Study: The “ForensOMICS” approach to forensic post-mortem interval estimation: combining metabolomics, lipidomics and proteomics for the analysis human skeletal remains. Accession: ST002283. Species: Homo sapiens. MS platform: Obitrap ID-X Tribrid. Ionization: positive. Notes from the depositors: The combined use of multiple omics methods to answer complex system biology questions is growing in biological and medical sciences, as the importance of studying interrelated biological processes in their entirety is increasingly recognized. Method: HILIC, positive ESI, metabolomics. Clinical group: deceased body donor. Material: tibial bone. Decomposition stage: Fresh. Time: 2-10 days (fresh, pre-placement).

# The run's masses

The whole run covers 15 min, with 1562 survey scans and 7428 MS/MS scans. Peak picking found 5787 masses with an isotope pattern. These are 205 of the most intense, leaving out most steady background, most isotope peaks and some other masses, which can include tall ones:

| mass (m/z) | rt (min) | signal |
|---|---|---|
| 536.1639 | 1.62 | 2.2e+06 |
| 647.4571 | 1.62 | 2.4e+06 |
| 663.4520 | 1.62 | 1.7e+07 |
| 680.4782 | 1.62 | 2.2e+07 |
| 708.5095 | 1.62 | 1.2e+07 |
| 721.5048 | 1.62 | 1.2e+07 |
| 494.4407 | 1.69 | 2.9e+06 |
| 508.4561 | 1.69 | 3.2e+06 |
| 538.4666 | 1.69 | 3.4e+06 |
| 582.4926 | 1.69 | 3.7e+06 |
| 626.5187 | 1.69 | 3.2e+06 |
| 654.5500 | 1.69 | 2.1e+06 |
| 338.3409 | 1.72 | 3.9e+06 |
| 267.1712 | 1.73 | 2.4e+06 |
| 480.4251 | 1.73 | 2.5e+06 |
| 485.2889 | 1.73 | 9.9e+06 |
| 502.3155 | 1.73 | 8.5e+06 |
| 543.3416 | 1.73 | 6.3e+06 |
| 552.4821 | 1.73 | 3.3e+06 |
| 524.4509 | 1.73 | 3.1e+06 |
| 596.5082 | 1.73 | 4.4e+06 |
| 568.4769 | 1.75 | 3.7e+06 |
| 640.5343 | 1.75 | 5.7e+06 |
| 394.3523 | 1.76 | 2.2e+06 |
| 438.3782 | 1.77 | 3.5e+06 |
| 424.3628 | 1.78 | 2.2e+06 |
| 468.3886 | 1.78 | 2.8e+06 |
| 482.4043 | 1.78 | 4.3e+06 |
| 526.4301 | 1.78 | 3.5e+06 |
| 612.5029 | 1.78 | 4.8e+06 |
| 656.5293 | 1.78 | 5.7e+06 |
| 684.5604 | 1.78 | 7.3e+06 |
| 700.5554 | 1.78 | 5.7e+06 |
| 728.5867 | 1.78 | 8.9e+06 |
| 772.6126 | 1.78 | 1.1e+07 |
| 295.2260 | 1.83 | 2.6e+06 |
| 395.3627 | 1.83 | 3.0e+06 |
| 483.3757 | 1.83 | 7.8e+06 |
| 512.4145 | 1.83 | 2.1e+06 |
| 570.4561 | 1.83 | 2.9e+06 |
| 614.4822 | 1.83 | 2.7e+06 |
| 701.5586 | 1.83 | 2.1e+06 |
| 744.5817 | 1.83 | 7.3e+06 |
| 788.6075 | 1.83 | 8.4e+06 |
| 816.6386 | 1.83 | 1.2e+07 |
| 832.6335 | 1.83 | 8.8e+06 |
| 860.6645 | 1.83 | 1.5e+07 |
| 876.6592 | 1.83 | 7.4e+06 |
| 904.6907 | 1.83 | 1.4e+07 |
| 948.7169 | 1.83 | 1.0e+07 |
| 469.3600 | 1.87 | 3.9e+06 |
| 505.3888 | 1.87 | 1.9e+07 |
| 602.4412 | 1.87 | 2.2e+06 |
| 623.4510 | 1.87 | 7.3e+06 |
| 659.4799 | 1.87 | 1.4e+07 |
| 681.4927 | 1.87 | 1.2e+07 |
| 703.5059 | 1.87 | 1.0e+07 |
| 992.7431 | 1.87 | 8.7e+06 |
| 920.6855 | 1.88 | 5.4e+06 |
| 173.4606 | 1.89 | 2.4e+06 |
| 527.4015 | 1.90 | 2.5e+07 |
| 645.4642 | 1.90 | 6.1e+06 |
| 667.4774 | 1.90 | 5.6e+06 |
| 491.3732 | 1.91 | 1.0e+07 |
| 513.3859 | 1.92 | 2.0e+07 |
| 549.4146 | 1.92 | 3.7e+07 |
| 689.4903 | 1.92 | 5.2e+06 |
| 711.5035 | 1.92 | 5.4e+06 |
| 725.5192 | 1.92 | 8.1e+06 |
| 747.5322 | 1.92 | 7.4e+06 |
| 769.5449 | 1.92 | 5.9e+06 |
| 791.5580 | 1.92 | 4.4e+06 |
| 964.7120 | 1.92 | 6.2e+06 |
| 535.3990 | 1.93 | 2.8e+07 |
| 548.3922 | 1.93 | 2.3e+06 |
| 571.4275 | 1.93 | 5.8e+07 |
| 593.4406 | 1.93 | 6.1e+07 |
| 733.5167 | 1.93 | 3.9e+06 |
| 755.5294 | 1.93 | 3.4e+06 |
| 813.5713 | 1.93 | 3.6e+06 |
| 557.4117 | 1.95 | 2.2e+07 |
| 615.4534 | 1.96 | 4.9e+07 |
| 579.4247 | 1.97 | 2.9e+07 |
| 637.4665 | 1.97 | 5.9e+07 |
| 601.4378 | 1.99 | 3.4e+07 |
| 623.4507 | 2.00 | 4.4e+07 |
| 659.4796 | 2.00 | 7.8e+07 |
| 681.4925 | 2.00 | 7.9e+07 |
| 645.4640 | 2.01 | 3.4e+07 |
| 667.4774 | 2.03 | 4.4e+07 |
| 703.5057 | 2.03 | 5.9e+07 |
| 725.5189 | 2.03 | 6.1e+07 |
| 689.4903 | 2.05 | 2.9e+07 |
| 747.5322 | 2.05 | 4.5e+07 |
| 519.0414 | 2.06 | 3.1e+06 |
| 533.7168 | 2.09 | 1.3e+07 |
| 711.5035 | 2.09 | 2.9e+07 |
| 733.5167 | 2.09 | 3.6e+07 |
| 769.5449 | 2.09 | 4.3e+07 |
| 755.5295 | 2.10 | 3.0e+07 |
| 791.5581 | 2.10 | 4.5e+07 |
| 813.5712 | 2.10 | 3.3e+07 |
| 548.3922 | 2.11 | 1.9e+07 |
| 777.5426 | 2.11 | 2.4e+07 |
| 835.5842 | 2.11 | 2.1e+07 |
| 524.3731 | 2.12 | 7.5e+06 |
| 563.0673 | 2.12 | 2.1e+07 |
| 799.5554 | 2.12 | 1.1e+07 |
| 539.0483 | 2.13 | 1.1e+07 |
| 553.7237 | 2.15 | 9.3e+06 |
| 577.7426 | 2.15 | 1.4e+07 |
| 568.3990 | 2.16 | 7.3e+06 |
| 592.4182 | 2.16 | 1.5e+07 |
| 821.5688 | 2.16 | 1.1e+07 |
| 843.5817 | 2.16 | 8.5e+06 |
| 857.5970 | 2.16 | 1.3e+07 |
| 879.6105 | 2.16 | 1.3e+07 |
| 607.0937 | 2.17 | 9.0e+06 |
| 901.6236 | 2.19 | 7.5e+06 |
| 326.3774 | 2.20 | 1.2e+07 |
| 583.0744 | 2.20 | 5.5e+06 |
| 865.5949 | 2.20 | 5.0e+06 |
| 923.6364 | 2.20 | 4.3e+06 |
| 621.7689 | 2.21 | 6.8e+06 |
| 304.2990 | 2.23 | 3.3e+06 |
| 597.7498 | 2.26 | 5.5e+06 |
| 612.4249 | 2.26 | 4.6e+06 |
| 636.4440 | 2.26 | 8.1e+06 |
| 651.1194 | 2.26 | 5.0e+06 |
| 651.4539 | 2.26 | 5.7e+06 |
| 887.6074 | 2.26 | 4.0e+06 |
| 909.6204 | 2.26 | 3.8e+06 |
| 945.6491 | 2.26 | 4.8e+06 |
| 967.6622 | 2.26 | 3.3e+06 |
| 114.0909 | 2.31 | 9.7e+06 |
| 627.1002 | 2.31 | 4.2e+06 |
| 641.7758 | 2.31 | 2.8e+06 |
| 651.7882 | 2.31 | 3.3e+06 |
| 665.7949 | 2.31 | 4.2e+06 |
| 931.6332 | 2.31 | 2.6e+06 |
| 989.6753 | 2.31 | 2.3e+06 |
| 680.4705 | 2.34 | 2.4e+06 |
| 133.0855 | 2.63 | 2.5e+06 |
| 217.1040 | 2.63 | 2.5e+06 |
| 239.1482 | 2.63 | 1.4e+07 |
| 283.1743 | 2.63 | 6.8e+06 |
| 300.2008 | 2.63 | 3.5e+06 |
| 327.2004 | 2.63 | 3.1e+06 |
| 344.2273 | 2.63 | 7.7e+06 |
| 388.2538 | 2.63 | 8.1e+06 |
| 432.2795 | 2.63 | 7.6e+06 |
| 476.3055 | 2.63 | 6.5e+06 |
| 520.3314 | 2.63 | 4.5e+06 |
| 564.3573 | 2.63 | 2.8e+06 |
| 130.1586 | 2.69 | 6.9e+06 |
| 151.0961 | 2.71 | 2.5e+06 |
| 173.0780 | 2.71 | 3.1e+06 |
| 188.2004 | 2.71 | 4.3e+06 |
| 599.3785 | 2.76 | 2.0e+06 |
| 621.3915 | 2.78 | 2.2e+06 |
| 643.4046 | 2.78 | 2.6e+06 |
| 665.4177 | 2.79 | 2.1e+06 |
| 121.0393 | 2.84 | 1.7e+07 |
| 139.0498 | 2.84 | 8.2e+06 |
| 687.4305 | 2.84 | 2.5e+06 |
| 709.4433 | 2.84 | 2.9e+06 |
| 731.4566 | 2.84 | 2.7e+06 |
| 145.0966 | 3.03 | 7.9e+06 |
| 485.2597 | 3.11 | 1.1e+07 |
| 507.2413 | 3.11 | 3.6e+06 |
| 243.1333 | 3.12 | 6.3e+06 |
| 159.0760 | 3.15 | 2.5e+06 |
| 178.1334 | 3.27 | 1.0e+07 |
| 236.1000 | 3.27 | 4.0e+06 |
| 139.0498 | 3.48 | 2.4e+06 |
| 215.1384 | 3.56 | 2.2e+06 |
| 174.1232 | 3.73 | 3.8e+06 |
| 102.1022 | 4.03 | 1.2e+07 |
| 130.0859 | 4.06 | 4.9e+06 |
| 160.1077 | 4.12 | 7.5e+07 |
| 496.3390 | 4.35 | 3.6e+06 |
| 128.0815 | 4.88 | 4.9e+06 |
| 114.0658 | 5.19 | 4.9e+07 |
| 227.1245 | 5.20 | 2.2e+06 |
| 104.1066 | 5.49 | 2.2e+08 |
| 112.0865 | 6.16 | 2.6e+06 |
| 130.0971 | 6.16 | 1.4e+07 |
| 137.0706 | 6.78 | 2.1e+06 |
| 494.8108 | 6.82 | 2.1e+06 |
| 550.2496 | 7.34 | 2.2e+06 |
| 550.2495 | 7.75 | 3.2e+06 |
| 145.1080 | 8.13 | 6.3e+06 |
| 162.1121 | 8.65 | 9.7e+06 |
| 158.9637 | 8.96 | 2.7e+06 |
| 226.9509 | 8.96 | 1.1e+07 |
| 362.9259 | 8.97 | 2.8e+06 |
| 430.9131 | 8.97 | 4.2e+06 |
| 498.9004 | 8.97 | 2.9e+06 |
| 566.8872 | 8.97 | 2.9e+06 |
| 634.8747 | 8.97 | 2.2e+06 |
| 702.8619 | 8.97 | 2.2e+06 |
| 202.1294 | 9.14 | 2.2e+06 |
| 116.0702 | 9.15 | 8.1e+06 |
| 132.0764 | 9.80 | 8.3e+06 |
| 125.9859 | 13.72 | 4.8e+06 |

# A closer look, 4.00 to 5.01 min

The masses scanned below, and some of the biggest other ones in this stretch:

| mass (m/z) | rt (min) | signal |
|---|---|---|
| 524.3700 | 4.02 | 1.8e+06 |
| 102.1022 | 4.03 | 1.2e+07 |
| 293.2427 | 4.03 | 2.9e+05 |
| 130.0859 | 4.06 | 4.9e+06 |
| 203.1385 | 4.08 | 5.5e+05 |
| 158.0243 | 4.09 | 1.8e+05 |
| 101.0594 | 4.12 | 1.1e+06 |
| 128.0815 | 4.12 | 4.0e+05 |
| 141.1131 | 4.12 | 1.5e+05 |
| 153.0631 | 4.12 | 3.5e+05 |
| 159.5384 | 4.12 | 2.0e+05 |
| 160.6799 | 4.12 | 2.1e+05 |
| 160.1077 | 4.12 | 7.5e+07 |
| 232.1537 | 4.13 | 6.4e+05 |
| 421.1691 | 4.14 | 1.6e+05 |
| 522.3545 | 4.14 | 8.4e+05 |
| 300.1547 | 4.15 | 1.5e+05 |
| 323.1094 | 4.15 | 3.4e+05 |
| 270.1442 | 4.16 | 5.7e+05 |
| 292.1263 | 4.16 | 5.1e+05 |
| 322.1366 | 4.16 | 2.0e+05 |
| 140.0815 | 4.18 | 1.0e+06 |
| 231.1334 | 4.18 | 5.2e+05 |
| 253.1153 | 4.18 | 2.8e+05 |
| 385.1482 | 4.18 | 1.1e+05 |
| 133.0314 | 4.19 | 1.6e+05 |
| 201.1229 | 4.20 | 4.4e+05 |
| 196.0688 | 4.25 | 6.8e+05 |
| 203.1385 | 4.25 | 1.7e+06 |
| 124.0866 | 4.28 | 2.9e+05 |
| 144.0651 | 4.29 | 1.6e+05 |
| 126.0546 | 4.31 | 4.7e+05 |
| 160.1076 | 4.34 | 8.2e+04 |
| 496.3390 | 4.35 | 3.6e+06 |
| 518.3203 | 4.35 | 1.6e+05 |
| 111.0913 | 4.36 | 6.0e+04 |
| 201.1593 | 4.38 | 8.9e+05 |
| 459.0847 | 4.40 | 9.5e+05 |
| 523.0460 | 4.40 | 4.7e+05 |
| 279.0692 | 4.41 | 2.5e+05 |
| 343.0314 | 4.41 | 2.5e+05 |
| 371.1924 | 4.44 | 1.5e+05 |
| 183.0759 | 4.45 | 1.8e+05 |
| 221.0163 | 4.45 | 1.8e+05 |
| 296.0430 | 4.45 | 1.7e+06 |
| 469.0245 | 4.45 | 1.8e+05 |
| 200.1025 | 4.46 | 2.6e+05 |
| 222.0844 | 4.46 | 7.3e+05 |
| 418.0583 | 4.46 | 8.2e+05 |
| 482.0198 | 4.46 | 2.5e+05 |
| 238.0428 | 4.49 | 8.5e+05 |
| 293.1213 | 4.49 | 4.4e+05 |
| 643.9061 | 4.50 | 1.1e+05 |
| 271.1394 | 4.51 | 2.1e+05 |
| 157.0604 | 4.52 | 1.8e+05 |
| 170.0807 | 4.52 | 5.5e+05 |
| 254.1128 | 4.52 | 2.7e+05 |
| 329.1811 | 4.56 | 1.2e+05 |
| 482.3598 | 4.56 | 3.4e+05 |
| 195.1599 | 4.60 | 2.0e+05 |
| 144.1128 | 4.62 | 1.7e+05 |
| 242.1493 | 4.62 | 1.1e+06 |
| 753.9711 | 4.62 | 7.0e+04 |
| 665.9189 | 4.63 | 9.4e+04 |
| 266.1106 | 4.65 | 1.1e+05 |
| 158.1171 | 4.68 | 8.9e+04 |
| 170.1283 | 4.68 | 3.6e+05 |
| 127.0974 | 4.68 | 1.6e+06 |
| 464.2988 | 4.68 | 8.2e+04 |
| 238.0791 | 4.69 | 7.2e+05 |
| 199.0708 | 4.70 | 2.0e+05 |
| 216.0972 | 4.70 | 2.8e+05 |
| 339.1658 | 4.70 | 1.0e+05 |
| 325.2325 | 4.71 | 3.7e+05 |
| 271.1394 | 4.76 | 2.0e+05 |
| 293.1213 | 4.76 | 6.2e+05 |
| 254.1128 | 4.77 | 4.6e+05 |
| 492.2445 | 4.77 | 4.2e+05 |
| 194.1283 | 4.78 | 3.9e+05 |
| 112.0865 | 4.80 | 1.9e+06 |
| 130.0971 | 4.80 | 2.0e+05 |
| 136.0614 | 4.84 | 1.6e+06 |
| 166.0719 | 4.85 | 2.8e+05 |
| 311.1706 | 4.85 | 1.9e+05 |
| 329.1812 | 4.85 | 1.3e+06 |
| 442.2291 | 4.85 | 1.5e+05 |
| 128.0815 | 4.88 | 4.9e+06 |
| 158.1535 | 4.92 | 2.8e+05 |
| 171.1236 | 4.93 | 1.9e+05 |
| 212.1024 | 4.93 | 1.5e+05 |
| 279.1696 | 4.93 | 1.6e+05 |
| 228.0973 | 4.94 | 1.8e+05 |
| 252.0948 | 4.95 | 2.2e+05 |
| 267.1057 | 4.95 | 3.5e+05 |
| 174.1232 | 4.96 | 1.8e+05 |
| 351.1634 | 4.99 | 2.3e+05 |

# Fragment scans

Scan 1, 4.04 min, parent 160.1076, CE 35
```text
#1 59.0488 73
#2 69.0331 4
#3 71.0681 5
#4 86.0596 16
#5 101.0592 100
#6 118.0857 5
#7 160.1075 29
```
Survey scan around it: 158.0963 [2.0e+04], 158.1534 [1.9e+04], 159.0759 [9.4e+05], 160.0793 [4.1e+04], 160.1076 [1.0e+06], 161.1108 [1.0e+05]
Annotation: C6H14N3O2+; most likely C6H13N3O2 as [M+H]+. No structure assigned.
Annotated peaks: m/z 59.0488 C3H7O+; m/z 69.0331 C4H5O+ loss of C2H9N3O; m/z 86.0596 C4H8NO+ loss of C2H6N2O; m/z 101.0592 C5H9O2+ loss of CH5N3; m/z 118.0857 C5H12NO2+ loss of CH2N2; m/z 160.1075 precursor
Ranked candidates for C6H13N3O2 [M+H]+: Guanidinobutyric acid methyl ester, COC(=O)CCCNC(=N)N 0.49; something else 0.51

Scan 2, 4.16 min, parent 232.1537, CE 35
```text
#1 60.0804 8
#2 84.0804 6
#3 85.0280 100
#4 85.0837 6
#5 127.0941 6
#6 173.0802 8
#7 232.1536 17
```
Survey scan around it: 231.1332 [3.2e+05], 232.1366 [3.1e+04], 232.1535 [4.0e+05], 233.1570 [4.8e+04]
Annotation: Ion formula C11H22NO4+; adduct and structure open. Likely class: Fatty Acyls.
Annotated peaks: m/z 60.0804 C3H10N+; m/z 84.0804 C5H10N+; m/z 85.0280 C4H5O2+; m/z 173.0802 C8H13O4+ loss of C3H9N; m/z 232.1536 precursor

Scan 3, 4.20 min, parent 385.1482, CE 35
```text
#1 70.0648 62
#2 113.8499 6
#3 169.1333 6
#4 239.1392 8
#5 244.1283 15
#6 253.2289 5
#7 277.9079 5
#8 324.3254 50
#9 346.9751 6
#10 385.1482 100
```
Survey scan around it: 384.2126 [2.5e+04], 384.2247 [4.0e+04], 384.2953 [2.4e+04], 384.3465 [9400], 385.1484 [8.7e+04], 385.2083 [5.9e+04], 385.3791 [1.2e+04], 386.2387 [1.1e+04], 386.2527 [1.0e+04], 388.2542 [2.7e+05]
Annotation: Precursor loses C2H8NO4P to 244.1283.

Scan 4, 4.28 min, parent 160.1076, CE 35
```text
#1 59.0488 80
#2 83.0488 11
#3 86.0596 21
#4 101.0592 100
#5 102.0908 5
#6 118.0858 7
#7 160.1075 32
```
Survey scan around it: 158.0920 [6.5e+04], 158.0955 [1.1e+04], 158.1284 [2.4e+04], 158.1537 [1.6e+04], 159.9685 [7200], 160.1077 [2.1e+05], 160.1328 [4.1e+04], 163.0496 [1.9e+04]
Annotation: C6H14N3O2+; most likely C6H13N3O2 as [M+H]+. No structure assigned.
Annotated peaks: m/z 59.0488 C3H7O+; m/z 83.0488 C5H7O+ loss of CH7N3O; m/z 86.0596 C4H8NO+ loss of C2H6N2O; m/z 101.0592 C5H9O2+ loss of CH5N3; m/z 102.0908 C5H12NO+ loss of CH2N2O; m/z 118.0858 C5H12NO2+ loss of CH2N2; m/z 160.1075 precursor
Ranked candidates for C6H13N3O2 [M+H]+: Guanidinobutyric acid methyl ester, COC(=O)CCCNC(=N)N 0.49; something else 0.51

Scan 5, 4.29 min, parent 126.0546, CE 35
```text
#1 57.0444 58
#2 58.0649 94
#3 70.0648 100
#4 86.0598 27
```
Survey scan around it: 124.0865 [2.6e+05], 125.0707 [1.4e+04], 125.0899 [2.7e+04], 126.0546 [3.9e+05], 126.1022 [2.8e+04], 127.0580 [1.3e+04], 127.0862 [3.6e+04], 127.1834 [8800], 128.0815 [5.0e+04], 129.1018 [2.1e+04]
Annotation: Ion formula C6H8NO2+; adduct and structure open.
Annotated peaks: m/z 70.0648 C4H8N+ loss of C2O2

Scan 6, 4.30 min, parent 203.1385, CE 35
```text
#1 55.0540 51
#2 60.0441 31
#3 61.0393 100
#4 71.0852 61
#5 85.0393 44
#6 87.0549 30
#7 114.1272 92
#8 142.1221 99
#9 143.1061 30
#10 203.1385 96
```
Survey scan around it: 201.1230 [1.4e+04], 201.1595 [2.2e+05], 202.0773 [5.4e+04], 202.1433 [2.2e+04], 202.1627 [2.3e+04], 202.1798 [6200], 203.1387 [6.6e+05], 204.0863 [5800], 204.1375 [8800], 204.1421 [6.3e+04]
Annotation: Ion formula C9H19N2O3+; adduct and structure open.
Annotated peaks: m/z 55.0540 C4H7+; m/z 60.0441 C2H6NO+; m/z 71.0852 C5H11+; m/z 85.0393 C3H5N2O+; m/z 87.0549 C3H7N2O+; m/z 114.1272 C7H16N+ loss of C2H3NO3; m/z 142.1221 C8H16NO+ loss of CH3NO2; m/z 143.1061 C8H15O2+ loss of CH4N2O; m/z 203.1385 precursor

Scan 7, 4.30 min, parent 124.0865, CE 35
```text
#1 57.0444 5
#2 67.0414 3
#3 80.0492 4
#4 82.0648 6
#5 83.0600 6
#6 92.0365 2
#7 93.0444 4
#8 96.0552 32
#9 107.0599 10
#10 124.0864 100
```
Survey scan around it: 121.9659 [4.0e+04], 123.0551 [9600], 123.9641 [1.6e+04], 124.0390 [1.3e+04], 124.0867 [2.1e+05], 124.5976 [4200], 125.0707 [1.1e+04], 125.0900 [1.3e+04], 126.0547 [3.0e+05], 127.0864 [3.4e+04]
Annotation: Ion formula C6H10N3+; adduct and structure open.
Annotated peaks: m/z 57.0444 C2H5N2+ loss of C4H5N; m/z 80.0492 C5H6N+ loss of CH4N2; m/z 82.0648 C5H8N+ loss of CH2N2; m/z 83.0600 C4H7N2+ loss of C2H3N; m/z 93.0444 C5H5N2+ loss of CH5N; m/z 96.0552 C4H6N3+ loss of C2H4; m/z 107.0599 C6H7N2+ loss of NH3; m/z 124.0864 precursor

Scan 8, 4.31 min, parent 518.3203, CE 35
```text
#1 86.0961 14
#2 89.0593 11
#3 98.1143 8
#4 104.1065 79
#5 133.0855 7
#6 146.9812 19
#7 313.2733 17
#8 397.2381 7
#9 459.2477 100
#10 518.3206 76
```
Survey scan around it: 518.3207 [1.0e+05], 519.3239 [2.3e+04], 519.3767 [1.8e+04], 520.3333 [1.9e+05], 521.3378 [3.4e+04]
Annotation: [M+Na]+ of LPC 16:0, C24H50NO7P; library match, given at the level the spectrum supports. Branching and the place of the chain on the backbone are not determined.
Annotated peaks: m/z 86.0961 C5H12N+; m/z 104.1065 C5H14NO+; m/z 146.9812 C2H5NaO4P+; m/z 313.2733 C19H37O3+; m/z 518.3206 precursor

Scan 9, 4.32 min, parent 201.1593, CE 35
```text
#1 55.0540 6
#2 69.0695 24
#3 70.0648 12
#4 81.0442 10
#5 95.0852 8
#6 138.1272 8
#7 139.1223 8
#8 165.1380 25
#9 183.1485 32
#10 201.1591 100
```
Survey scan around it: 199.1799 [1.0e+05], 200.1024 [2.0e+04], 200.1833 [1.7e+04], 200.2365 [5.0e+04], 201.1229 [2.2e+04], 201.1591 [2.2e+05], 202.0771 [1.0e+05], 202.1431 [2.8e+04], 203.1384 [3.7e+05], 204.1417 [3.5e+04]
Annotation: Ion formula C10H21N2O2+; adduct and structure open.
Annotated peaks: m/z 55.0540 C4H7+; m/z 69.0695 C5H9+; m/z 70.0648 C4H8N+; m/z 81.0442 C4H5N2+; m/z 95.0852 C7H11+; m/z 138.1272 C9H16N+ loss of CH5NO2; m/z 139.1223 C8H15N2+ loss of C2H6O2; m/z 165.1380 C10H17N2+ loss of 2 H2O; m/z 183.1485 C10H19N2O+ loss of H2O; m/z 201.1591 precursor

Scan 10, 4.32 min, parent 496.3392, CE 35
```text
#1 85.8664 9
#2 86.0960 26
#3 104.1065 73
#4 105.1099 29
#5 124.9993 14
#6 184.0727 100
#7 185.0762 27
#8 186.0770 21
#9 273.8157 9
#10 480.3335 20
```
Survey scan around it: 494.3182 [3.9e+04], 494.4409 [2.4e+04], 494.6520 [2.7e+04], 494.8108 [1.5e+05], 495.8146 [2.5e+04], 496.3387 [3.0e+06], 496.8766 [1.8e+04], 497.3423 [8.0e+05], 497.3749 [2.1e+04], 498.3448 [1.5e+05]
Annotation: Elutes with scan 8, and the two masses fit one molecule, C24H50NO7P, as [M+Na]+ there and [M+H]+ here. Fragments are those of a lysophosphatidylcholine. Mass fits LPC 16:0, C24H50NO7P, as [M+H]+.
Annotated peaks: m/z 86.0960 C5H12N+; m/z 104.1065 C5H14NO+; m/z 124.9993 C2H6O4P+; m/z 184.0727 C5H15NO4P+

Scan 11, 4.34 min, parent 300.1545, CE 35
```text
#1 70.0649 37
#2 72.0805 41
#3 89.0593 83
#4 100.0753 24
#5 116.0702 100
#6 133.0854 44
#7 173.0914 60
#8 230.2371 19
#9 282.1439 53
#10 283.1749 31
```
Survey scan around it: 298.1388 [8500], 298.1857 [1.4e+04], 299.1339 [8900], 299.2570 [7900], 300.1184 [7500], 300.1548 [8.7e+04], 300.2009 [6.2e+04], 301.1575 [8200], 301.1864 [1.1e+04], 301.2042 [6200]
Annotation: C13H22N3O5+; most likely C13H21N3O5 as [M+H]+. No structure assigned. Likely class: Carboxylic acids and derivatives.
Annotated peaks: m/z 70.0649 C4H8N+; m/z 72.0805 C4H10N+; m/z 89.0593 C4H9O2+; m/z 100.0753 C5H10NO+; m/z 116.0702 C5H10NO2+; m/z 133.0854 C6H13O3+; m/z 173.0914 C7H13N2O3+; m/z 282.1439 C13H20N3O4+ loss of H2O
Ranked candidates for C13H21N3O5 [M+H]+: CC(C)C(NC=O)C(=O)NCC(=O)N1CCCC1C(=O)O (in silico) 0.17; something else 0.83

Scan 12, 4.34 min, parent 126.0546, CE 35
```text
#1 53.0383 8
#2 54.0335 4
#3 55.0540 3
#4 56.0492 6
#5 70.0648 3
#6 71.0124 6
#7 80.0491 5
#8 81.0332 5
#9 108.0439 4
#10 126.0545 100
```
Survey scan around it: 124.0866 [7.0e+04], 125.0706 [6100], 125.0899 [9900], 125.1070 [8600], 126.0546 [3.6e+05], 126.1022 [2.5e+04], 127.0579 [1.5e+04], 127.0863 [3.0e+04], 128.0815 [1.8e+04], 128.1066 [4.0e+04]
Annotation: Ion formula C6H8NO2+; adduct and structure open.
Annotated peaks: m/z 53.0383 C4H5+ loss of C2H3NO2; m/z 54.0335 C3H4N+ loss of C3H4O2; m/z 55.0540 C4H7+ loss of C2HNO2; m/z 56.0492 C3H6N+ loss of C3H2O2; m/z 70.0648 C4H8N+ loss of C2O2; m/z 71.0124 C3H3O2+ loss of C3H5N; m/z 80.0491 C5H6N+ loss of CH2O2; m/z 81.0332 C5H5O+ loss of CH3NO; m/z 108.0439 C6H6NO+ loss of H2O; m/z 126.0545 precursor

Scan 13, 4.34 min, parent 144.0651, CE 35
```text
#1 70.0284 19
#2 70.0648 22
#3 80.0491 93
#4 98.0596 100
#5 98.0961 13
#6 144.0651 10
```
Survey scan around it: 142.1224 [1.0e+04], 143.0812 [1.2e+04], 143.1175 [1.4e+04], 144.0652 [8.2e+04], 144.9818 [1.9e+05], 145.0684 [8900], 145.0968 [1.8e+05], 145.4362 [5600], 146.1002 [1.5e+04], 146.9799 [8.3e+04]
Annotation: C6H10NO3+; most likely C6H9NO3 as [M+H]+. No structure assigned.
Annotated peaks: m/z 70.0284 C3H4NO+ loss of C3H6O2; m/z 70.0648 C4H8N+ loss of C2H2O3; m/z 80.0491 C5H6N+ loss of CH2O2 + H2O; m/z 98.0596 C5H8NO+ loss of CH2O2; m/z 144.0651 precursor
Ranked candidates for C6H9NO3 [M+H]+: 3-hydroxy-1,2,3,6-tetrahydropyridine-2-carboxylic acid, O=C(O)C1NCC=CC1O 0.28; O=C(O)C1C=CC(O)CN1 (in silico) 0.04; 7-oxa-3-azabicyclo[4.1.0]heptane-4-carboxylic acid, O=C(O)C1CC2OC2CN1 (in silico) 0.03; something else 0.65

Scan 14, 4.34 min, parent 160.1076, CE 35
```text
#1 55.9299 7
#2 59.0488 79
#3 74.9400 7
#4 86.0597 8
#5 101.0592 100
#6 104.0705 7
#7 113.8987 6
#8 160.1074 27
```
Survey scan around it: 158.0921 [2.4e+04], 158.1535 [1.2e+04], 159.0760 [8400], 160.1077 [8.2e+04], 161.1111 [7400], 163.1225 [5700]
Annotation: C6H14N3O2+; most likely C6H13N3O2 as [M+H]+. No structure assigned.
Annotated peaks: m/z 59.0488 C3H7O+; m/z 86.0597 C4H8NO+ loss of C2H6N2O; m/z 101.0592 C5H9O2+ loss of CH5N3; m/z 104.0705 C4H10NO2+ loss of C2H4N2; m/z 160.1074 precursor
Ranked candidates for C6H13N3O2 [M+H]+: Guanidinobutyric acid methyl ester, COC(=O)CCCNC(=N)N 0.49; something else 0.51

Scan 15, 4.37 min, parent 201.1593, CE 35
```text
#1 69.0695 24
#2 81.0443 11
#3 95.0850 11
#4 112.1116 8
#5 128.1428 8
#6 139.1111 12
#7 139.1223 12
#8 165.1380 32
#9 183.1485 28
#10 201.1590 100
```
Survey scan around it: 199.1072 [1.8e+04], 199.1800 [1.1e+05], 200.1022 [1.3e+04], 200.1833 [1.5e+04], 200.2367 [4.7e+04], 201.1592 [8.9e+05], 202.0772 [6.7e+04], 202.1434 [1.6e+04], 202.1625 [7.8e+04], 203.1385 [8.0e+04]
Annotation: C10H21N2O2+; most likely C10H20N2O2 as [M+H]+. No structure assigned.
Annotated peaks: m/z 69.0695 C5H9+; m/z 81.0443 C4H5N2+; m/z 95.0850 C7H11+; m/z 112.1116 C7H14N+ loss of C3H7NO2; m/z 128.1428 C8H18N+ loss of C2H3NO2; m/z 139.1111 C9H15O+ loss of CH6N2O; m/z 139.1223 C8H15N2+ loss of C2H6O2; m/z 165.1380 C10H17N2+ loss of 2 H2O; m/z 183.1485 C10H19N2O+ loss of H2O; m/z 201.1590 precursor

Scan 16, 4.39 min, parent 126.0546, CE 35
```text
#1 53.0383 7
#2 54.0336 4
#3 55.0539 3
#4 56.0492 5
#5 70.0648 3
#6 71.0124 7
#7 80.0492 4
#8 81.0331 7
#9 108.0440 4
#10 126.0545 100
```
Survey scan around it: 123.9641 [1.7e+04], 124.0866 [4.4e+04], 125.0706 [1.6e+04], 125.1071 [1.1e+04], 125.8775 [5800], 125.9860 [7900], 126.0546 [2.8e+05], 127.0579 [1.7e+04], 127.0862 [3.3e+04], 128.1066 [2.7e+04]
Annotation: Ion formula C6H8NO2+; adduct and structure open.
Annotated peaks: m/z 53.0383 C4H5+ loss of C2H3NO2; m/z 54.0336 C3H4N+ loss of C3H4O2; m/z 55.0539 C4H7+ loss of C2HNO2; m/z 56.0492 C3H6N+ loss of C3H2O2; m/z 70.0648 C4H8N+ loss of C2O2; m/z 71.0124 C3H3O2+ loss of C3H5N; m/z 80.0492 C5H6N+ loss of CH2O2; m/z 81.0331 C5H5O+ loss of CH3NO; m/z 108.0440 C6H6NO+ loss of H2O; m/z 126.0545 precursor

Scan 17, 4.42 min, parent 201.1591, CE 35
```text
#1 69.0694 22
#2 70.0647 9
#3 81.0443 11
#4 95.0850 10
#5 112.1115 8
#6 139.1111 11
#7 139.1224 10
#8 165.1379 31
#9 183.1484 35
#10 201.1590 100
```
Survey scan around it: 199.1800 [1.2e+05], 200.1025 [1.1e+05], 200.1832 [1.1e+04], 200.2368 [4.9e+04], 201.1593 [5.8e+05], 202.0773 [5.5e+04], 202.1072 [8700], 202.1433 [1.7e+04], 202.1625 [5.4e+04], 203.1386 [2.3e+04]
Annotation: C10H21N2O2+; most likely C10H20N2O2 as [M+H]+. No structure assigned.
Annotated peaks: m/z 69.0694 C5H9+; m/z 70.0647 C4H8N+; m/z 81.0443 C4H5N2+; m/z 95.0850 C7H11+; m/z 112.1115 C7H14N+ loss of C3H7NO2; m/z 139.1111 C9H15O+ loss of CH6N2O; m/z 139.1224 C8H15N2+ loss of C2H6O2; m/z 165.1379 C10H17N2+ loss of 2 H2O; m/z 183.1484 C10H19N2O+ loss of H2O; m/z 201.1590 precursor

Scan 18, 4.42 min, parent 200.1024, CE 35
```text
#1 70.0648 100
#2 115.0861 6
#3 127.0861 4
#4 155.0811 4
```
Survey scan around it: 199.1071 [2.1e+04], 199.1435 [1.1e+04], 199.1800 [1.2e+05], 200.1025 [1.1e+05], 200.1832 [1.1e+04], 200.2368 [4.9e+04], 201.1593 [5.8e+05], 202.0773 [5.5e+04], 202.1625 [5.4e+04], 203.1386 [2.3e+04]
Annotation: C8H14N3O3+; most likely C8H13N3O3 as [M+H]+. No structure assigned. Likely class: Carboxylic acids and derivatives.
Annotated peaks: m/z 70.0648 C4H8N+; m/z 115.0861 C5H11N2O+ loss of C3H3NO2; m/z 127.0861 C6H11N2O+ loss of C2H3NO2; m/z 155.0811 C7H11N2O2+ loss of CH3NO
Ranked candidates for C8H13N3O3 [M+H]+: 1-(2-formamidoacetyl)pyrrolidine-2-carboxamide, NC(=O)C1CCCN1C(=O)CNC=O 0.42; something else 0.58

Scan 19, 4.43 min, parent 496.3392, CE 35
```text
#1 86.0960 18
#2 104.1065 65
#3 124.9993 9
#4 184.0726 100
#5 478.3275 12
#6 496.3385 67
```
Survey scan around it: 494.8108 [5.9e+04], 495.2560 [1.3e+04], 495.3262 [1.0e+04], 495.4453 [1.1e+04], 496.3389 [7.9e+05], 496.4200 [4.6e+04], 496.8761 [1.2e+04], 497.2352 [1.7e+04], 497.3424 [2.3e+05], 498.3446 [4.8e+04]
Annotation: Comes out with scan 8, and together they fit one molecule, C24H50NO7P, as [M+Na]+ there and [M+H]+ here. [M+H]+ of LPC 16:0, C24H50NO7P (rule-based lipid annotation).
Annotated peaks: m/z 86.0960 C5H12N+; m/z 104.1065 C5H14NO+; m/z 124.9993 C2H6O4P+; m/z 184.0726 C5H15NO4P+; m/z 478.3275 C24H49NO6P+ loss of H2O; m/z 496.3385 precursor

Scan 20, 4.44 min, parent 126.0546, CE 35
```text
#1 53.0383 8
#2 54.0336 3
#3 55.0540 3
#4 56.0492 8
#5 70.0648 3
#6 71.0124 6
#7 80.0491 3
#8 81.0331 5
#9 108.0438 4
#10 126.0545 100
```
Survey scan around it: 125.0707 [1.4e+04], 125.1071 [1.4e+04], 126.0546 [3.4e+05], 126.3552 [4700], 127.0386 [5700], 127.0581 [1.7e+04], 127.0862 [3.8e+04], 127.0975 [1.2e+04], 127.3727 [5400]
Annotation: Ion formula C6H8NO2+; adduct and structure open.
Annotated peaks: m/z 53.0383 C4H5+ loss of C2H3NO2; m/z 54.0336 C3H4N+ loss of C3H4O2; m/z 55.0540 C4H7+ loss of C2HNO2; m/z 56.0492 C3H6N+ loss of C3H2O2; m/z 70.0648 C4H8N+ loss of C2O2; m/z 71.0124 C3H3O2+ loss of C3H5N; m/z 80.0491 C5H6N+ loss of CH2O2; m/z 81.0331 C5H5O+ loss of CH3NO; m/z 108.0438 C6H6NO+ loss of H2O; m/z 126.0545 precursor

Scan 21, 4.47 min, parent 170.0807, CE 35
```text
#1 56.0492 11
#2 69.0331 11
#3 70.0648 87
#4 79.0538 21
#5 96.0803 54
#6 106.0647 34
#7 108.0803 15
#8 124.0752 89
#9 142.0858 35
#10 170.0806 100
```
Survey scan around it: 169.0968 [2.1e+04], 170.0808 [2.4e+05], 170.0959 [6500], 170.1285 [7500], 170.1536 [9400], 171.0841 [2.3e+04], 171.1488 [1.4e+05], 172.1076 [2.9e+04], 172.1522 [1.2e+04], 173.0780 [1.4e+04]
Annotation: Ion formula C8H12NO3+; adduct and structure open.
Annotated peaks: m/z 56.0492 C3H6N+; m/z 69.0331 C4H5O+; m/z 70.0648 C4H8N+; m/z 79.0538 C6H7+ loss of C2H5NO3; m/z 96.0803 C6H10N+ loss of C2H2O3; m/z 106.0647 C7H8N+ loss of CH2O2 + H2O; m/z 108.0803 C7H10N+ loss of CH2O3; m/z 124.0752 C7H10NO+ loss of CH2O2; m/z 142.0858 C7H12NO2+ loss of CO; m/z 170.0806 precursor
Ranked candidates for C8H11NO3 [M+H]+: CC1OC(=O)C2CCCN2C1=O 0.13; something else 0.87

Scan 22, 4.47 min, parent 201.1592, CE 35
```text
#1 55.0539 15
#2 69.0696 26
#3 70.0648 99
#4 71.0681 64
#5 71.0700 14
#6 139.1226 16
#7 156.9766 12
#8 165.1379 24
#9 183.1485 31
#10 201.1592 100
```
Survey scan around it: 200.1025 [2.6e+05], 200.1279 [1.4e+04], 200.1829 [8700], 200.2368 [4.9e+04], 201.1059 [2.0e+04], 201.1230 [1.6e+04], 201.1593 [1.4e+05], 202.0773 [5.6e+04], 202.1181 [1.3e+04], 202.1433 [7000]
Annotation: Ion formula C10H21N2O2+; adduct and structure open.
Annotated peaks: m/z 55.0539 C4H7+; m/z 69.0696 C5H9+; m/z 70.0648 C4H8N+; m/z 139.1226 C8H15N2+ loss of C2H6O2; m/z 165.1379 C10H17N2+ loss of 2 H2O; m/z 183.1485 C10H19N2O+ loss of H2O; m/z 201.1592 precursor

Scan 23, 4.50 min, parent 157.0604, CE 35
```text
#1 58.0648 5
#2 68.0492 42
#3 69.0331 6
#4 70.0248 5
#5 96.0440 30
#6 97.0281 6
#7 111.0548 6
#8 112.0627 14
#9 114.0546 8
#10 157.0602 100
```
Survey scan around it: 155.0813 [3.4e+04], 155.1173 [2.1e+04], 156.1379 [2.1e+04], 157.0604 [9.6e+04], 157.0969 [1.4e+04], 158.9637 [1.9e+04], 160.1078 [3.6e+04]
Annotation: C6H9N2O3+; most likely C6H8N2O3 as [M+H]+. No structure assigned.
Annotated peaks: m/z 58.0648 C3H8N+ loss of C3HNO3; m/z 68.0492 C4H6N+ loss of C2H3NO3; m/z 69.0331 C4H5O+ loss of C2H4N2O2; m/z 96.0440 C5H6NO+ loss of CH3NO2; m/z 97.0281 C5H5O2+ loss of CH4N2O; m/z 111.0548 C5H7N2O+ loss of CH2O2; m/z 114.0546 C5H8NO2+ loss of HNCO; m/z 157.0602 precursor
Ranked candidates for C6H8N2O3 [M+H]+: 2-(2-amino-4-methyl-1,3-oxazol-5-yl)acetic acid, Cc1nc(N)oc1CC(=O)O 0.48; CC1=NC(=O)NC(C(=O)O)C1 (in silico) 0.03; something else 0.49

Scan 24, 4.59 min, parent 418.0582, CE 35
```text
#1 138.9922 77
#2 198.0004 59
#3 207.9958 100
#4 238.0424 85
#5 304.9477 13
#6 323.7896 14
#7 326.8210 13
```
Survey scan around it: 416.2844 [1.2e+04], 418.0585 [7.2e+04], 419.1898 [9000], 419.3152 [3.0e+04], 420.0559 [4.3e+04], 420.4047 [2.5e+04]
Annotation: Reads as metal adduct ion. A better scan would help confirm this.

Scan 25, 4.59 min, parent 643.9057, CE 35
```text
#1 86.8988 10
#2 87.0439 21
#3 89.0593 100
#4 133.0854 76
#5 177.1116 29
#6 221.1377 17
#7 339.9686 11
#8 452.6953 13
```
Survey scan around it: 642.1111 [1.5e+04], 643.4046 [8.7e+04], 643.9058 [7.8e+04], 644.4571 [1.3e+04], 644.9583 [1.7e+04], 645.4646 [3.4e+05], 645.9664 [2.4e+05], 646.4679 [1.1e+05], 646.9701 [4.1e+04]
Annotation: Unassigned. The spectrum may be mixed.

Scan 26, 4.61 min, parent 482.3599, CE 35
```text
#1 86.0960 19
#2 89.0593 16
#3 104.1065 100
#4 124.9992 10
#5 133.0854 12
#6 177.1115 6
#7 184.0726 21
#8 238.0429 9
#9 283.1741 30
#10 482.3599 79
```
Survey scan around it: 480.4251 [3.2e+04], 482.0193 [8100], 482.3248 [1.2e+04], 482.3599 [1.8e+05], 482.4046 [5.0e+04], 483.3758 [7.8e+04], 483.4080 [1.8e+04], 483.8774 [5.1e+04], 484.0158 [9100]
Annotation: C24H53NO6P+; most likely C24H52NO6P as [M+H]+. No structure assigned.
Annotated peaks: m/z 86.0960 C5H12N+; m/z 104.1065 C5H14NO+; m/z 124.9992 C2H6O4P+; m/z 184.0726 C5H15NO4P+; m/z 482.3599 precursor

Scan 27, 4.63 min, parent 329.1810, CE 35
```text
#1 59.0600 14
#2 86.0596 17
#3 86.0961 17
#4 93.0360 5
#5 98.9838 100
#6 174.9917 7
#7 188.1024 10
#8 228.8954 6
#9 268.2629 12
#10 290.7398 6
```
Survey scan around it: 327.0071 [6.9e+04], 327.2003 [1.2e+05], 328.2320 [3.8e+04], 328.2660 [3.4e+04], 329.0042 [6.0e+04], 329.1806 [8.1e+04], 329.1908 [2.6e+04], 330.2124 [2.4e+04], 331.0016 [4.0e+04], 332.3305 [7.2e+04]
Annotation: Ion formula C14H25N4O5+; adduct and structure open. A better scan would help confirm this. Much of the strong signal is not assigned to this ion. The spectrum may be mixed.

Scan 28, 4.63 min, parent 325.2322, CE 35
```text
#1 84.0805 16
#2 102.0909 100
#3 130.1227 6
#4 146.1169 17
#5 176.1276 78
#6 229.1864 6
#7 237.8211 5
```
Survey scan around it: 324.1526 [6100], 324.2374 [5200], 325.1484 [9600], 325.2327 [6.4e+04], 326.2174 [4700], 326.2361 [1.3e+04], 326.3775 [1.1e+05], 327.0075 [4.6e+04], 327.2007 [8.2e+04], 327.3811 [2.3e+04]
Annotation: Formula candidates: C14H33N2O6+ 0.30.

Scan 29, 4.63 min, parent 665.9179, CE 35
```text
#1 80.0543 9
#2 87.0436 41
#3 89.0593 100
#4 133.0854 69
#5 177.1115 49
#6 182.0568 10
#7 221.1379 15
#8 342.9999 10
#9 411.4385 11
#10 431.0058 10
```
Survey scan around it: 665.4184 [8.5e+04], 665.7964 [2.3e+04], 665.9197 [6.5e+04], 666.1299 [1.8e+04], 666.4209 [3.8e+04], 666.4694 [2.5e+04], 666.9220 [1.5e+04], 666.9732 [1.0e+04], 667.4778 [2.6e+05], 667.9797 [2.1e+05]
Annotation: No confident match or formula. The spectrum may be mixed.

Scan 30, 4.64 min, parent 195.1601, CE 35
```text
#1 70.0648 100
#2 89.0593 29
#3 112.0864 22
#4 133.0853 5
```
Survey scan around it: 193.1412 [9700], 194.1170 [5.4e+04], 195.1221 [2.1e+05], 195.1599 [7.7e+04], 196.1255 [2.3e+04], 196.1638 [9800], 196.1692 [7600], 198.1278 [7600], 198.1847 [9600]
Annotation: Tentative composition C10H19N4+. The spectrum may be mixed.
Annotated peaks: m/z 70.0648 C4H8N+; m/z 112.0864 C5H10N3+ loss of C5H9N

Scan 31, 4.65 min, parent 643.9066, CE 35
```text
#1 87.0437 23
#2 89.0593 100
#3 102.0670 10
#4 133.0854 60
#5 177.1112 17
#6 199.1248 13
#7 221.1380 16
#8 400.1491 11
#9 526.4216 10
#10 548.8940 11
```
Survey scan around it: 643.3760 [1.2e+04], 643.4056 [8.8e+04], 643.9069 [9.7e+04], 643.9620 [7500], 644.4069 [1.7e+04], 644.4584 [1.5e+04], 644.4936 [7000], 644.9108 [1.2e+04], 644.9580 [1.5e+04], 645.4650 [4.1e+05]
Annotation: Not annotated. The spectrum may be mixed.

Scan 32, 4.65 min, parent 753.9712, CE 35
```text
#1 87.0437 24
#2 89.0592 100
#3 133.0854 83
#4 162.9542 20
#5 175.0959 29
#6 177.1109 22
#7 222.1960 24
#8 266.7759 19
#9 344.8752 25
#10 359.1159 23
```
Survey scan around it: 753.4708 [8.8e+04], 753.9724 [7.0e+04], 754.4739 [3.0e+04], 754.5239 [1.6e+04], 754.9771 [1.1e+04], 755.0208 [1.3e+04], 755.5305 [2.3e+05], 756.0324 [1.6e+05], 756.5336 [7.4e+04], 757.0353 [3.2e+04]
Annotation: No confident match or formula. The spectrum may be mixed.

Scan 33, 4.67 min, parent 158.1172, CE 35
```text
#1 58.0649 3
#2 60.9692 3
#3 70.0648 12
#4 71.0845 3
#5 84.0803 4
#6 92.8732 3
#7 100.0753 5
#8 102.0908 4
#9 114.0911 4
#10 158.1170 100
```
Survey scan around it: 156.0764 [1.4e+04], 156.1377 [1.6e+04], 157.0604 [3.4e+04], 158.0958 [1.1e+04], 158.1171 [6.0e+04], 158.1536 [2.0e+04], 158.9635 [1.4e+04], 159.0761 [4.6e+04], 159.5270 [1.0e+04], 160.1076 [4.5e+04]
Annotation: Ion formula C8H16NO2+; adduct and structure open.
Annotated peaks: m/z 58.0649 C3H8N+; m/z 70.0648 C4H8N+ loss of C4H8O2; m/z 71.0845 C5H11+ loss of C3H5NO2; m/z 84.0803 C5H10N+ loss of C3H6O2; m/z 100.0753 C5H10NO+ loss of C3H6O; m/z 102.0908 C5H12NO+ loss of C3H4O; m/z 114.0911 C6H12NO+ loss of C2H4O; m/z 158.1170 precursor

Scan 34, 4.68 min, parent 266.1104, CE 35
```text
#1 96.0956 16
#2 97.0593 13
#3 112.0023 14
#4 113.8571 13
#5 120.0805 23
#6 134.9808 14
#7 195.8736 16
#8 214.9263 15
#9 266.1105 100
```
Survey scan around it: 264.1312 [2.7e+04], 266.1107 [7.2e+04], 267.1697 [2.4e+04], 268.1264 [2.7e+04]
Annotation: Ion formula C10H17N3NaO4+; adduct and structure open. Another ion of the same compound would help confirm this.

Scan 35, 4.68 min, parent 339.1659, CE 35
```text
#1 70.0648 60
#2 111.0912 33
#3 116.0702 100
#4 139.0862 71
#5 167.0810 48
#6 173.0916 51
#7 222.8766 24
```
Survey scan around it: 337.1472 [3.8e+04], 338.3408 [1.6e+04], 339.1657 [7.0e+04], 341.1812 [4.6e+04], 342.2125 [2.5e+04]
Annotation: C15H23N4O5+; most likely C15H22N4O5 as [M+H]+. No structure assigned.
Annotated peaks: m/z 70.0648 C4H8N+; m/z 111.0912 C6H11N2+; m/z 116.0702 C5H10NO2+; m/z 139.0862 C7H11N2O+; m/z 167.0810 C8H11N2O2+; m/z 173.0916 C7H13N2O3+

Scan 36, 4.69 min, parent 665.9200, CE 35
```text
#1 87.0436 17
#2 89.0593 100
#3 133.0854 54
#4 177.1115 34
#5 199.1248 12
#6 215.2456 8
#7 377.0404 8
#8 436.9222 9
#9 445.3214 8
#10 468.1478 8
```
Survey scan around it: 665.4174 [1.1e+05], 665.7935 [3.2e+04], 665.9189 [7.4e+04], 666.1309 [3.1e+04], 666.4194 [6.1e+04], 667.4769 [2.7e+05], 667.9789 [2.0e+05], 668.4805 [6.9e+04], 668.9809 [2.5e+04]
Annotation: No confident match or formula. The spectrum may be mixed.

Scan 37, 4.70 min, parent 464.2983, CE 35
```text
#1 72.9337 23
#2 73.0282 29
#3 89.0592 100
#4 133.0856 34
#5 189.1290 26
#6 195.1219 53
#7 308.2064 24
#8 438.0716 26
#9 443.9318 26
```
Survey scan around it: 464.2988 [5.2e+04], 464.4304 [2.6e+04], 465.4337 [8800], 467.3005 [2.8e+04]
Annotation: Tentative composition C26H42NO6+. A better scan would help confirm this.
Annotated peaks: m/z 73.0282 C3H5O2+; m/z 195.1219 C8H19O5+

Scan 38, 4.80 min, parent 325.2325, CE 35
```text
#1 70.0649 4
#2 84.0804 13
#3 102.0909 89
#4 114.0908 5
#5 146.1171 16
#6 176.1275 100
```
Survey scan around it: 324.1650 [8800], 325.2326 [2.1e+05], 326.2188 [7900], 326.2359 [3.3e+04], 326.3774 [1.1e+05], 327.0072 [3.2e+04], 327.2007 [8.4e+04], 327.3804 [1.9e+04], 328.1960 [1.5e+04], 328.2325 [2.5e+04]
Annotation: Formula candidates: C14H33N2O6+ 0.53. If C14H33N2O6+: peaks explained: 176.1275 C8H18NO3+, 146.1171 C7H16NO2+, 114.0908 C6H12NO+, 102.0909 C5H12NO+, 84.0804 C5H10N+, 70.0649 C4H8N+.

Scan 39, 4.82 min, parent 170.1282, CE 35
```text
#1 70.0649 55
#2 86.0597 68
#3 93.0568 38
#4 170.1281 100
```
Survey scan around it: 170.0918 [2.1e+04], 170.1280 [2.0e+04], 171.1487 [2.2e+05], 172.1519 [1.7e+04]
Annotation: C8H16N3O+; most likely C8H15N3O as [M+H]+. No structure assigned. The spectrum may be mixed.
Annotated peaks: m/z 70.0649 C4H8N+; m/z 86.0597 C4H8NO+ loss of C4H8N2; m/z 93.0568 C6H7N+•; m/z 170.1281 precursor

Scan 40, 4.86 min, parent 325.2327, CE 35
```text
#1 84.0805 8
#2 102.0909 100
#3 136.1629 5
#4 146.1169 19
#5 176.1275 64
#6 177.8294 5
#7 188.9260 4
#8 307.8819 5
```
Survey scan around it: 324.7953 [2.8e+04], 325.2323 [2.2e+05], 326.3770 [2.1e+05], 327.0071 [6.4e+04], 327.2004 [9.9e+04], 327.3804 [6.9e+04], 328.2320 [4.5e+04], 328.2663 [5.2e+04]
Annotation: Formula candidates: C14H33N2O6+ 0.09.

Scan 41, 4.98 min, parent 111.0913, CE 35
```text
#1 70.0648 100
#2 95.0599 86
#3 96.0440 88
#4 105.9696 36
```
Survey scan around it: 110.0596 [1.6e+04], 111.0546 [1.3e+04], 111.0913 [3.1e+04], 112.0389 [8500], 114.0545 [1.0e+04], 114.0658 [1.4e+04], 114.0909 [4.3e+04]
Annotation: Ion formula C6H11N2+; adduct and structure open.
Annotated peaks: m/z 70.0648 C4H8N+ loss of C2H3N; m/z 95.0599 C5H7N2+ loss of CH4

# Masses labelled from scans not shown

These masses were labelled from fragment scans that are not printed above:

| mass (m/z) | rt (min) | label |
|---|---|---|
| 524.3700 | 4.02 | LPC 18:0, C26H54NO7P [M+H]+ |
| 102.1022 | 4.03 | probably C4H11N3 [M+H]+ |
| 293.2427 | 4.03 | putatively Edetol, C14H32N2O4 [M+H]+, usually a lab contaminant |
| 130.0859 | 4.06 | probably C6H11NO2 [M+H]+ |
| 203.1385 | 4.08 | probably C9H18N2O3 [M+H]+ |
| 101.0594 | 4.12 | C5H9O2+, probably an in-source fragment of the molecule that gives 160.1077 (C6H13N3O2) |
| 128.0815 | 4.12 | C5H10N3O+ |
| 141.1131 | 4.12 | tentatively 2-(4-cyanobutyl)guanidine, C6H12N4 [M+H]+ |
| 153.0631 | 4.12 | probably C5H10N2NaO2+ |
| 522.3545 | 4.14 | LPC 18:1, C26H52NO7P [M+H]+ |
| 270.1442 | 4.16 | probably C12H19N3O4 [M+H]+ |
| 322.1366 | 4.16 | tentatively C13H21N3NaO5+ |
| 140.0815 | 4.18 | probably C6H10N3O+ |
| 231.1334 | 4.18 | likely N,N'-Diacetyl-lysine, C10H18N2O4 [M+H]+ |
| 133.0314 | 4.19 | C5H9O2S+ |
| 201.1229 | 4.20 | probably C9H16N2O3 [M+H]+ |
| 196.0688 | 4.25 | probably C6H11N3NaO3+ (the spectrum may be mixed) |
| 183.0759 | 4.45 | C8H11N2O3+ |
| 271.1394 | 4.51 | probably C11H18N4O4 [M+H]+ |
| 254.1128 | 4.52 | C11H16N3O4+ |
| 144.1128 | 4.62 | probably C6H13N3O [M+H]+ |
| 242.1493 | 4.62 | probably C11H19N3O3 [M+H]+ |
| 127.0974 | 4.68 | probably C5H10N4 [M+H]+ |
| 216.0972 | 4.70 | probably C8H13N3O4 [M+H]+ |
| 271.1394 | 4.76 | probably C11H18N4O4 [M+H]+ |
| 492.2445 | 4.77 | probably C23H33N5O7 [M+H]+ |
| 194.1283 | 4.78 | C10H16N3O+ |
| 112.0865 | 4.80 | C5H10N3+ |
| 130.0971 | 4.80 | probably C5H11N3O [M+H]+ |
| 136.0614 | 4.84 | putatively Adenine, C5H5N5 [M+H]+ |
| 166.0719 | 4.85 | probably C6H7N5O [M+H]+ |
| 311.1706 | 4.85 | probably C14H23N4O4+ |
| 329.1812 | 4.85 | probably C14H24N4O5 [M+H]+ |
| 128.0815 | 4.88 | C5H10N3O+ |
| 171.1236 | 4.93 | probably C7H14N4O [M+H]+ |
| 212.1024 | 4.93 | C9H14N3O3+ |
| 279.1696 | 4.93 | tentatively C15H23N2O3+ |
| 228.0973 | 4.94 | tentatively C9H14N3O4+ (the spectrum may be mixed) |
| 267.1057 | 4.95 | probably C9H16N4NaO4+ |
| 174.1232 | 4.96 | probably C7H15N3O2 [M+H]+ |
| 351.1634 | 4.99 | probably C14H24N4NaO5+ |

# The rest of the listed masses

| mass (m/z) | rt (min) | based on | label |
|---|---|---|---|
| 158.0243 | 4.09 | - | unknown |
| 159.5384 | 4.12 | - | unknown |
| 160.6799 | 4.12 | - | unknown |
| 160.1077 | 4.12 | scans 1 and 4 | probably C6H13N3O2 [M+H]+ |
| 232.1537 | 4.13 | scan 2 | C11H22NO4+ |
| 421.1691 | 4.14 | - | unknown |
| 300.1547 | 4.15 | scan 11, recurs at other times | probably C13H21N3O5 [M+H]+ (perhaps background, or a peak's tail) |
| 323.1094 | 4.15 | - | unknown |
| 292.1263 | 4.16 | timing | probably [M+Na]+ of the molecule that gives 270.1442 (C12H19N3O4) |
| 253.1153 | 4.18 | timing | probably [M+Na]+ of the molecule that gives 231.1334 (likely N,N'-Diacetyl-lysine) |
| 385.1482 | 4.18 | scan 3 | unknown |
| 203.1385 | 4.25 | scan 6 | C9H19N2O3+ |
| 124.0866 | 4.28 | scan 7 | C6H10N3+ |
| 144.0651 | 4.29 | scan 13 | probably C6H9NO3 [M+H]+ |
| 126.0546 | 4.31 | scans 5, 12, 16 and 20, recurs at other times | C6H8NO2+ (perhaps background, or a peak's tail) |
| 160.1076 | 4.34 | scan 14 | probably C6H13N3O2 [M+H]+ |
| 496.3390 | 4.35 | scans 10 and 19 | LPC 16:0, C24H50NO7P [M+H]+ |
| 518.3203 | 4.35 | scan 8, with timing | probably [M+Na]+ of the molecule that gives 496.3390 (LPC 16:0) |
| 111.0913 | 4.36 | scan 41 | C6H11N2+ |
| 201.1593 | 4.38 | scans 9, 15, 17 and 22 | probably C10H20N2O2 [M+H]+ |
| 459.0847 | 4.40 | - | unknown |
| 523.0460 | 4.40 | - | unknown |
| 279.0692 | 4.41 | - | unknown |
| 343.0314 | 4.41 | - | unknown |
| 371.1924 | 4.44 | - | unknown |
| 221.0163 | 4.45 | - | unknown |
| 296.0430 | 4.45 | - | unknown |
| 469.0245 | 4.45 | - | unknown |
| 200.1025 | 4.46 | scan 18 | probably C8H13N3O3 [M+H]+ |
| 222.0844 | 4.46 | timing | probably [M+Na]+ of the molecule that gives 200.1025 (C8H13N3O3) |
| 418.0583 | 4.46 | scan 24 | probably a metal adduct ion |
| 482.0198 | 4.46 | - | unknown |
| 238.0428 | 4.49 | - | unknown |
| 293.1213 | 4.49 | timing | probably [M+Na]+ of the molecule that gives 271.1394 (C11H18N4O4) |
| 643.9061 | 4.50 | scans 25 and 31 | unknown |
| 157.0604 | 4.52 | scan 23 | probably C6H8N2O3 [M+H]+ |
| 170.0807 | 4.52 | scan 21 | C8H12NO3+ |
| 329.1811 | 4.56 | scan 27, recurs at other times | probably C14H25N4O5+ (the spectrum may be mixed) (perhaps background, or a peak's tail) |
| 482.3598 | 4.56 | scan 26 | probably C24H52NO6P [M+H]+ |
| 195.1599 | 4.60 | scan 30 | tentatively C10H19N4+ (the spectrum may be mixed) |
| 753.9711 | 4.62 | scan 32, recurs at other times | unknown (perhaps background, or a peak's tail) |
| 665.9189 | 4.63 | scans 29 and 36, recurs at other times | unknown (perhaps background, or a peak's tail) |
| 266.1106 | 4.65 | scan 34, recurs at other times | probably C10H17N3NaO4+ (perhaps background, or a peak's tail) |
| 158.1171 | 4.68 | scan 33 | C8H16NO2+ |
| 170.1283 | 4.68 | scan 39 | probably C8H15N3O [M+H]+ (the spectrum may be mixed) |
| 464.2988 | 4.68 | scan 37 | tentatively C26H42NO6+ |
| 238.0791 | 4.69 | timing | probably [M+Na]+ of the molecule that gives 216.0972 (C8H13N3O4) |
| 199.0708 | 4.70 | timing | probably [M+H-NH3]+ of the molecule that gives 216.0972 (C8H13N3O4) |
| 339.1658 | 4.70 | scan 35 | probably C15H22N4O5 [M+H]+ |
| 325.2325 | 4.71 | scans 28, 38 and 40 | unknown |
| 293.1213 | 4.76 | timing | probably [M+Na]+ of the molecule that gives 271.1394 (C11H18N4O4) |
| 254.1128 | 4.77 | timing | probably [M+H-NH3]+ of the molecule that gives 271.1394 (C11H18N4O4) |
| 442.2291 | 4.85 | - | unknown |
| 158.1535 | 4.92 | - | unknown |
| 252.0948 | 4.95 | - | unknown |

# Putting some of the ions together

- At 4.12 min, 2 masses probably come from one molecule, C6H13N3O2: 160.1077 [M+H]+ and 101.0594 fragment.
- At 4.16 min, 2 masses probably come from one molecule, C12H19N3O4: 270.1442 [M+H]+ and 292.1263 [M+Na]+.
- At 4.18 min, 2 masses probably come from one molecule, likely N,N'-Diacetyl-lysine (C10H18N2O4): 231.1334 [M+H]+ and 253.1153 [M+Na]+.
- At 4.35 min, 2 masses probably come from one molecule, LPC 16:0 (C24H50NO7P): 496.3390 [M+H]+ and 518.3203 [M+Na]+.
- At 4.46 min, 2 masses probably come from one molecule, C8H13N3O3: 200.1025 [M+H]+ and 222.0844 [M+Na]+.
- At 4.51 min, 2 masses probably come from one molecule, C11H18N4O4: 271.1394 [M+H]+ and 293.1213 [M+Na]+.
- At 4.70 min, 3 masses probably come from one molecule, C8H13N3O4: 216.0972 [M+H]+, 238.0791 [M+Na]+ and 199.0708 [M+H-NH3]+.
- At 4.76 min, 3 masses probably come from one molecule, C11H18N4O4: 271.1394 [M+H]+, 293.1213 [M+Na]+ and 254.1128 [M+H-NH3]+.